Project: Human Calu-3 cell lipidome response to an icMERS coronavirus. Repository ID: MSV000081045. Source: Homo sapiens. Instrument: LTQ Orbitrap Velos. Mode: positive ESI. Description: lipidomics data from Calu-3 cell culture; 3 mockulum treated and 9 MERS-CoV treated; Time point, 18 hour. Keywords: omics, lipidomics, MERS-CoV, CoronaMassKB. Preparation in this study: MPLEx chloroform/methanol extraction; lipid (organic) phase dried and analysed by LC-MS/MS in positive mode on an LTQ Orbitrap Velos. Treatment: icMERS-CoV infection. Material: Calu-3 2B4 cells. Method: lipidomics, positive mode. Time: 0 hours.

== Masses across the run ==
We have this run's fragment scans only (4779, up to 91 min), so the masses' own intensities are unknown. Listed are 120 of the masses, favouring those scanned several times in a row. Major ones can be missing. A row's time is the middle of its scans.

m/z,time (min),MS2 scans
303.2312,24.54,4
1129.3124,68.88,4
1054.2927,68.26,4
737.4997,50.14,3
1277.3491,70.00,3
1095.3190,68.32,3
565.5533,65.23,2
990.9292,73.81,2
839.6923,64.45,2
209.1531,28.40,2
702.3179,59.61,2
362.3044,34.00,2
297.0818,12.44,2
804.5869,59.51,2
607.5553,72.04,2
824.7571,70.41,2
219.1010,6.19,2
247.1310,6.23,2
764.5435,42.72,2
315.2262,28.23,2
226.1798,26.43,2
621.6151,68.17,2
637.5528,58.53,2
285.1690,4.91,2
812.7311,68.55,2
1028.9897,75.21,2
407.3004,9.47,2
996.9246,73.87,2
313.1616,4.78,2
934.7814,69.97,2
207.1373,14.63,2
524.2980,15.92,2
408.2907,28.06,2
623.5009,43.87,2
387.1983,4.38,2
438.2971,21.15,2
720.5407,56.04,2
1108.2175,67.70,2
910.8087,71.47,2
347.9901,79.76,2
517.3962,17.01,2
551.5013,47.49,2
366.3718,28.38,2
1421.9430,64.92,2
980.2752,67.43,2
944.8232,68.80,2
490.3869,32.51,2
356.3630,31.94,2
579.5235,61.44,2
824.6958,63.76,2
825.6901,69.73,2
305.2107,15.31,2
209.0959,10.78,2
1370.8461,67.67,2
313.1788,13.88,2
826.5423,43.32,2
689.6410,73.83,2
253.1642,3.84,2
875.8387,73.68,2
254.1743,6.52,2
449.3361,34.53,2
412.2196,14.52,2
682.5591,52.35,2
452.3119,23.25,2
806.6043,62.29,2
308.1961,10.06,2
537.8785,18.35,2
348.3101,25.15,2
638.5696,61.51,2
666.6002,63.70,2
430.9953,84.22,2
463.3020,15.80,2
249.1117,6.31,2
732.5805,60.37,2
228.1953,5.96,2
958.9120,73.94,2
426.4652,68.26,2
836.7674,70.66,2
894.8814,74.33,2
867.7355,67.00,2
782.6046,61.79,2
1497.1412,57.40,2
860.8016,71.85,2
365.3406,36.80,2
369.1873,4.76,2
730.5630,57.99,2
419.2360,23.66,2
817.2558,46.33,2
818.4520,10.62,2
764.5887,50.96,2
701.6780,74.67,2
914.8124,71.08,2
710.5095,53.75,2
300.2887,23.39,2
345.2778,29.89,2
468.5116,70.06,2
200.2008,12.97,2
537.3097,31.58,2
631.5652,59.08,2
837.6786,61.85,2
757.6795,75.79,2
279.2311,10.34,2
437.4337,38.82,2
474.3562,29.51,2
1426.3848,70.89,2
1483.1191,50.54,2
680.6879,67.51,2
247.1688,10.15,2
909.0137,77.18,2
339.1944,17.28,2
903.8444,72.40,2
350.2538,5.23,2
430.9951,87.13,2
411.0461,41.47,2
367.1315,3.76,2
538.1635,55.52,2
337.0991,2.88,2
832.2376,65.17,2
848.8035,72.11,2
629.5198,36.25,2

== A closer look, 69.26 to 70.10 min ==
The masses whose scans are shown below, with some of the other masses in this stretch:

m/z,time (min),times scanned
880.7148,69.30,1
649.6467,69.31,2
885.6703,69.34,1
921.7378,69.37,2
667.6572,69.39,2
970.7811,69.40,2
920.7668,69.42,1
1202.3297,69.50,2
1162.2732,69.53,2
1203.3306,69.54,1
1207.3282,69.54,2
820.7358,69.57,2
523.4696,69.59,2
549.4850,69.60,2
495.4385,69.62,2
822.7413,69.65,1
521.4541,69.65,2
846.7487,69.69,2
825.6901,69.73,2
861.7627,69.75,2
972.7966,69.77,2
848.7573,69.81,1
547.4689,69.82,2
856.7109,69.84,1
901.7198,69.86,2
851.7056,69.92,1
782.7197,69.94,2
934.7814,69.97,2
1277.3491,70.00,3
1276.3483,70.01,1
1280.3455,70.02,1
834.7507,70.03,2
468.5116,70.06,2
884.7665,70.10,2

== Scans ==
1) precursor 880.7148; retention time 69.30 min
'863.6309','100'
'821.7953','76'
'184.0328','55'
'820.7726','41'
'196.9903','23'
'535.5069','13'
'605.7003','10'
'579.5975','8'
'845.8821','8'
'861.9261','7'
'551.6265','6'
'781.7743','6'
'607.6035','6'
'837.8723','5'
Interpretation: Tentative composition C52H99NO7P+. This scan alone may not settle the call. Much of the strong signal is not assigned to this ion.

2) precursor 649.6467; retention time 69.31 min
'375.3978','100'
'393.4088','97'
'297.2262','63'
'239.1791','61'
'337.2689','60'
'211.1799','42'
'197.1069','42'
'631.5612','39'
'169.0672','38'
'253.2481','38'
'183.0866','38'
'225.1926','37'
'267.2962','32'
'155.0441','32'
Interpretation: Tentative composition C43H85O3+.

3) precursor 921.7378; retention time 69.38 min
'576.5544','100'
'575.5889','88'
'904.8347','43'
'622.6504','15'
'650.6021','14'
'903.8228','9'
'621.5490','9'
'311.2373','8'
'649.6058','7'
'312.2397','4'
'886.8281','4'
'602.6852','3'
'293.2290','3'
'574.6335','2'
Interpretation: Tentative composition C54H102N2O7P+. This ion alone may not settle the call.

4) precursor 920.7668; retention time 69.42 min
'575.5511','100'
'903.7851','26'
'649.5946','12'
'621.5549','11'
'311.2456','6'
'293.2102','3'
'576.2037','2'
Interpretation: Tentative composition C59H102NO6+. This scan alone may not settle the call.

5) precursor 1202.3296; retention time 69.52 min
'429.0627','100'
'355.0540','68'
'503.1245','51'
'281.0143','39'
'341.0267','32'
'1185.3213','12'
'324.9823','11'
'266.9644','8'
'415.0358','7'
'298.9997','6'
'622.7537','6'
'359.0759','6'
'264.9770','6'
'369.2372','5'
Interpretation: Likely siloxane background ion. This scan alone may not settle the call. (p = 0.93)

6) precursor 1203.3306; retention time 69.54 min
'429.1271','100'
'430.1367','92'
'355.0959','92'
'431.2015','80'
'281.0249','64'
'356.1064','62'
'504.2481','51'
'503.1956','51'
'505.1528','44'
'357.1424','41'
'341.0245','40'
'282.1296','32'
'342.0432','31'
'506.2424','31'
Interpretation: Likely siloxane background ion. This scan alone may not settle the call. (p = 0.93)

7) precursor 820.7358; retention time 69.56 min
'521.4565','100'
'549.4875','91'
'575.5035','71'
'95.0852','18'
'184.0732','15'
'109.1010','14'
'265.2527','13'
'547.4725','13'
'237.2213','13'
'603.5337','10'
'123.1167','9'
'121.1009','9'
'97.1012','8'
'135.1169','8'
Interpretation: triacylglycerol; TG 48:2; C51H94O6; [M+NH4]+.

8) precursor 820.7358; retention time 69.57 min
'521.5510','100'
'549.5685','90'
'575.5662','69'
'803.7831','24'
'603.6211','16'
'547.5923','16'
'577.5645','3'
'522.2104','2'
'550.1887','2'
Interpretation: Ion formula C51H98NO6+; adduct and structure open. (p = 0.96) Class: Glycerolipids. This scan alone may not settle the call.

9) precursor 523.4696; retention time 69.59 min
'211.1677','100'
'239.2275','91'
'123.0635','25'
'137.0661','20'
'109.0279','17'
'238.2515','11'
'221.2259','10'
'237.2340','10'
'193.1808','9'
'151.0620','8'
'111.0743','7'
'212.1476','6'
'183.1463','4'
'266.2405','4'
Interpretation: Ion formula C33H63O4+; adduct and structure open. This scan alone may not settle the call.

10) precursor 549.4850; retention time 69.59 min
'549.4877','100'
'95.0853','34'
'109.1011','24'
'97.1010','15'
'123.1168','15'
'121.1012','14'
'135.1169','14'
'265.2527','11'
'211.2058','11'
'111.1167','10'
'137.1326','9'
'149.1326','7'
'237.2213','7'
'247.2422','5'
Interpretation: Ion formula C35H65O4+; adduct and structure open. (p = 0.99) Class: Glycerolipids.

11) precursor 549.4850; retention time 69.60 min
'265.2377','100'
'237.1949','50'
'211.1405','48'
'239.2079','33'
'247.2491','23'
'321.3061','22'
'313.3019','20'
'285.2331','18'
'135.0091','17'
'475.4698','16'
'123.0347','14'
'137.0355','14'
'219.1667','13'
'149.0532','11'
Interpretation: Ion formula C35H65O4+; adduct and structure open. This scan alone may not settle the call.

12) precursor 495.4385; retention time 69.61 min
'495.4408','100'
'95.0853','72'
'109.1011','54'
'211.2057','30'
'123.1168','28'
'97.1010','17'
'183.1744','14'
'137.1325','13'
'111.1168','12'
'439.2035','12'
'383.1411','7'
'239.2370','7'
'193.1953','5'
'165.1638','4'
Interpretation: Ion formula C31H59O4+; adduct and structure open. (p = 0.98)

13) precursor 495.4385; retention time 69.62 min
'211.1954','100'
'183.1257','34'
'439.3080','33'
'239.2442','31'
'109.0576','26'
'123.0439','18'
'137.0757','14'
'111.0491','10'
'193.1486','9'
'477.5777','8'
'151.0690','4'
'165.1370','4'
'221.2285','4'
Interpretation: Ion formula C31H59O4+; adduct and structure open. This scan alone may not settle the call.

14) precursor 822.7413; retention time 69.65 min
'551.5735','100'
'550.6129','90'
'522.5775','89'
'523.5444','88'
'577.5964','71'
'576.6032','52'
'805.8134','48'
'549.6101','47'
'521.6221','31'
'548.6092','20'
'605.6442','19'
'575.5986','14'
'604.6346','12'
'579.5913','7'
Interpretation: Tentative composition C51H98NO6+. The selected precursor is its M+2 isotope peak.

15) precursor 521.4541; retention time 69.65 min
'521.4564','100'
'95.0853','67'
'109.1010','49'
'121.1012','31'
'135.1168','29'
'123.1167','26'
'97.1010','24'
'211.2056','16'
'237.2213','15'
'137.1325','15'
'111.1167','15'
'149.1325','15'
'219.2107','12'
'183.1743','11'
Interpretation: Ion formula C33H61O4+; adduct and structure open. (p = 1.00)

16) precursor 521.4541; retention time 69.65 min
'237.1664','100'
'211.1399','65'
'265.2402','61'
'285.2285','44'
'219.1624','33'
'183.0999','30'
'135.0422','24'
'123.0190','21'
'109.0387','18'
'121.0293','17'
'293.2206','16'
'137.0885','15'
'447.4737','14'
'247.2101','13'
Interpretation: Ion formula C33H61O4+; adduct and structure open. This scan alone may not settle the call.

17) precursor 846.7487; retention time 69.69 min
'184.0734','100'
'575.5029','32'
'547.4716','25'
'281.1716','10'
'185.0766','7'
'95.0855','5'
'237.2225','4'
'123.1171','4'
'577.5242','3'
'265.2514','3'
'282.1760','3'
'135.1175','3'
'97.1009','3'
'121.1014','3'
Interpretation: [M+NH4]+ of TG 50:3, C53H96O6 (rule-based lipid annotation).

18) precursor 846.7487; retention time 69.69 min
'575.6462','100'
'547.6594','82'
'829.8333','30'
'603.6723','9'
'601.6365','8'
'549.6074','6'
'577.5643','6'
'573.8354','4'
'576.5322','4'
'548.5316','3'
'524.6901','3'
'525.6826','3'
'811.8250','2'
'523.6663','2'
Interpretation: Tentative composition C53H100NO6+. This scan alone may not settle the call.

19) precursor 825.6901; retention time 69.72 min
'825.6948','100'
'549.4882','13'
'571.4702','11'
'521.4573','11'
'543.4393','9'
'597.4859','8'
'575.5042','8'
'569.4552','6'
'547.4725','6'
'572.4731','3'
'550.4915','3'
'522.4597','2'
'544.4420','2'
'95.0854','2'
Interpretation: Likely formula C51H94O6 ([M+Na]+, ion C51H94NaO6+). (p = 0.97)

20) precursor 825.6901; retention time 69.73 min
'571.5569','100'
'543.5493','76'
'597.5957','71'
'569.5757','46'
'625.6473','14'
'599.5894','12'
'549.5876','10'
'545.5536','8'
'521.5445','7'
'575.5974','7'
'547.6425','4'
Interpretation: Ion formula C51H94NaO6+; adduct and structure open. This scan alone may not settle the call.

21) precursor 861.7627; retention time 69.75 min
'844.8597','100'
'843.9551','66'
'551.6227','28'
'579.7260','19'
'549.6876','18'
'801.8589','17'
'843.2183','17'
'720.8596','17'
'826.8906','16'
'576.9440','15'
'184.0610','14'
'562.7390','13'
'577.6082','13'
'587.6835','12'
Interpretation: Tentative composition C53H101N2O6+. This ion alone may not settle the call.

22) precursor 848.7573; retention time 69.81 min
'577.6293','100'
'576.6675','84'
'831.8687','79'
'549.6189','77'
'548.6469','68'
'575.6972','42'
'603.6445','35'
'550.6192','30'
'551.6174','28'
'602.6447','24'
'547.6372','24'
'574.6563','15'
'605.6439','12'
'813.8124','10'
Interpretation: Ion formula C53H100NO6+; adduct and structure open. The selected precursor is its M+2 isotope peak.

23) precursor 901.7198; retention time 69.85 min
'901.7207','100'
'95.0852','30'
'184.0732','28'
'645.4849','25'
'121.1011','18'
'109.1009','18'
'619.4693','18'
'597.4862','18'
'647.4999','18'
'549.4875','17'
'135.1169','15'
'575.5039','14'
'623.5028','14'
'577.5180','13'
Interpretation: Small ions: 135.1169 C10H15+, 121.1011 C9H13+, 109.1009 C8H13+, 95.0852 C7H11+.

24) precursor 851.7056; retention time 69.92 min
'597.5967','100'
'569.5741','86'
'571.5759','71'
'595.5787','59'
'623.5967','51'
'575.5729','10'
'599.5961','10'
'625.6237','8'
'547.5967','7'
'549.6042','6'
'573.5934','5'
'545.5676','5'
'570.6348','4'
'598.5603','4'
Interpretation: Likely formula C53H96O6 ([M+Na]+, ion C53H96NaO6+). This scan alone may not settle the call. (p = 0.80)

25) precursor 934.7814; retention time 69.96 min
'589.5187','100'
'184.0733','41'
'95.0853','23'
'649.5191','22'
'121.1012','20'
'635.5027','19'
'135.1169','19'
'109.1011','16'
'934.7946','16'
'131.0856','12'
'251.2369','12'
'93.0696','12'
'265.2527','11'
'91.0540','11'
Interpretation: [M+NH4]+ of TG 57:8, C60H100O6 (rule-based lipid annotation).

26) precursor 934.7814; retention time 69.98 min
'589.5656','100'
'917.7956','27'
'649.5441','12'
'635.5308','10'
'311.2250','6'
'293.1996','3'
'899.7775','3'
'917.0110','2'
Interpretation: Tentative composition C60H104NO6+.

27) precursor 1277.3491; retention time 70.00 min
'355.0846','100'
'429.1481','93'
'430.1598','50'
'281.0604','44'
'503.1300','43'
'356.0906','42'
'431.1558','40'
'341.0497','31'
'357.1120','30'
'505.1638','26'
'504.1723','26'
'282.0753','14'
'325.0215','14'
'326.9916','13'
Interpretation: Likely siloxane background ion. This scan alone may not settle the call. (p = 0.93)

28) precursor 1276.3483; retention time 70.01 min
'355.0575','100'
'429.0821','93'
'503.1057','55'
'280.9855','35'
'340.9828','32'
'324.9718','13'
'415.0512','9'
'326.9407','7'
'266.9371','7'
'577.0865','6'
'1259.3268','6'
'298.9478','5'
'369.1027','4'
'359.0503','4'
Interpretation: Likely siloxane background ion. This scan alone may not settle the call. (p = 0.93)

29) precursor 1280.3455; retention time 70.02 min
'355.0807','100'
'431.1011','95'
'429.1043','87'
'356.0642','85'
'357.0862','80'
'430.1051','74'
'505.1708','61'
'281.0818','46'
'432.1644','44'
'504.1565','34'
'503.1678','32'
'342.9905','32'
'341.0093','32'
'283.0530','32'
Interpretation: Likely siloxane background ion. This scan alone may not settle the call. (p = 0.93)

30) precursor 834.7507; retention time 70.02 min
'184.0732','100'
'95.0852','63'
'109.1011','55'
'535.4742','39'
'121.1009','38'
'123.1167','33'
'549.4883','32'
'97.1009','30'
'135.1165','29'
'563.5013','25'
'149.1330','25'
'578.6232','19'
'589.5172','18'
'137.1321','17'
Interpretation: Level 3: TG 49:2 | C52H96O6 | [M+NH4]+. Sum composition; the individual chains are not resolved.

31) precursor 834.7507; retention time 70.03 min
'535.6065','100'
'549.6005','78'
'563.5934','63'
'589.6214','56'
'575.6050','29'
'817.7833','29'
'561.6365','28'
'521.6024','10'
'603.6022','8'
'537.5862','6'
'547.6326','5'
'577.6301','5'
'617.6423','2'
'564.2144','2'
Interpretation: Tentative composition C52H100NO6+.

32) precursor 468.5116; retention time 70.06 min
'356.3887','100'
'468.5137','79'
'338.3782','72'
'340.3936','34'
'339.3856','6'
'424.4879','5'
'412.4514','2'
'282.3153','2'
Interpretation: Likely formula C31H66NO ([M]+, ion C31H66NO+). (p = 0.86)

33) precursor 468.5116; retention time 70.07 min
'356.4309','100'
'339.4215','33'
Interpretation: Ion formula C31H66NO+; adduct and structure open. This scan alone may not settle the call. Much of the strong signal is not assigned to this ion.

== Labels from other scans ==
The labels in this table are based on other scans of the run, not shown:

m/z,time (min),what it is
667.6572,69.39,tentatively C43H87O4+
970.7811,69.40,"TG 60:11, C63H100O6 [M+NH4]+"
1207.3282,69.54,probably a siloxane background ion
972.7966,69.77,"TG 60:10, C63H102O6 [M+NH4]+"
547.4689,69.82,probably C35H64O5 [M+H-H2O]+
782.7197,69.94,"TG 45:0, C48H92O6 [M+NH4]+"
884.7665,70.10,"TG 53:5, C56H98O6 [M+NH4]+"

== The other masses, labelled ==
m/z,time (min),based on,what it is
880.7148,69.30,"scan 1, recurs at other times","tentatively C52H99NO7P+ (the spectrum may be mixed) (perhaps background, or a peak's tail)"
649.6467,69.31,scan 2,tentatively C43H85O3+
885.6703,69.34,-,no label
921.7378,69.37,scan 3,tentatively C54H102N2O7P+
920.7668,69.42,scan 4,tentatively C59H102NO6+
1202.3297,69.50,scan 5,probably a siloxane background ion
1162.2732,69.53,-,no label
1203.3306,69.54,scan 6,probably a siloxane background ion
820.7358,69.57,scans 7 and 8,"TG 48:2, C51H94O6 [M+NH4]+"
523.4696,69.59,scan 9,probably C33H63O4+
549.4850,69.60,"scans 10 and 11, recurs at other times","C35H65O4+ (perhaps background, or a peak's tail)"
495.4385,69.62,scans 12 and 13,C31H59O4+
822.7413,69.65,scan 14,perhaps an isotope peak of C51H98NO6+
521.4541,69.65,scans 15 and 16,C33H61O4+
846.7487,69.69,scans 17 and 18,"TG 50:3, C53H96O6 [M+NH4]+"
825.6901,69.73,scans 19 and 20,probably C51H94O6 [M+Na]+
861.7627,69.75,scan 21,tentatively C53H101N2O6+
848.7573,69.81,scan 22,perhaps an isotope peak of C53H100NO6+
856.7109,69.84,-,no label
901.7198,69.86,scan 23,no label
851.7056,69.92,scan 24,probably C53H96O6 [M+Na]+
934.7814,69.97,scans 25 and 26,"TG 57:8, C60H100O6 [M+NH4]+"
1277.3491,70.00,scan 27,probably a siloxane background ion
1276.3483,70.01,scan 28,probably a siloxane background ion
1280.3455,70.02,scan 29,probably a siloxane background ion
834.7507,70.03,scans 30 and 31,"TG 49:2, C52H96O6 [M+NH4]+"
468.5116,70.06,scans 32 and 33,probably C31H66NO [M]+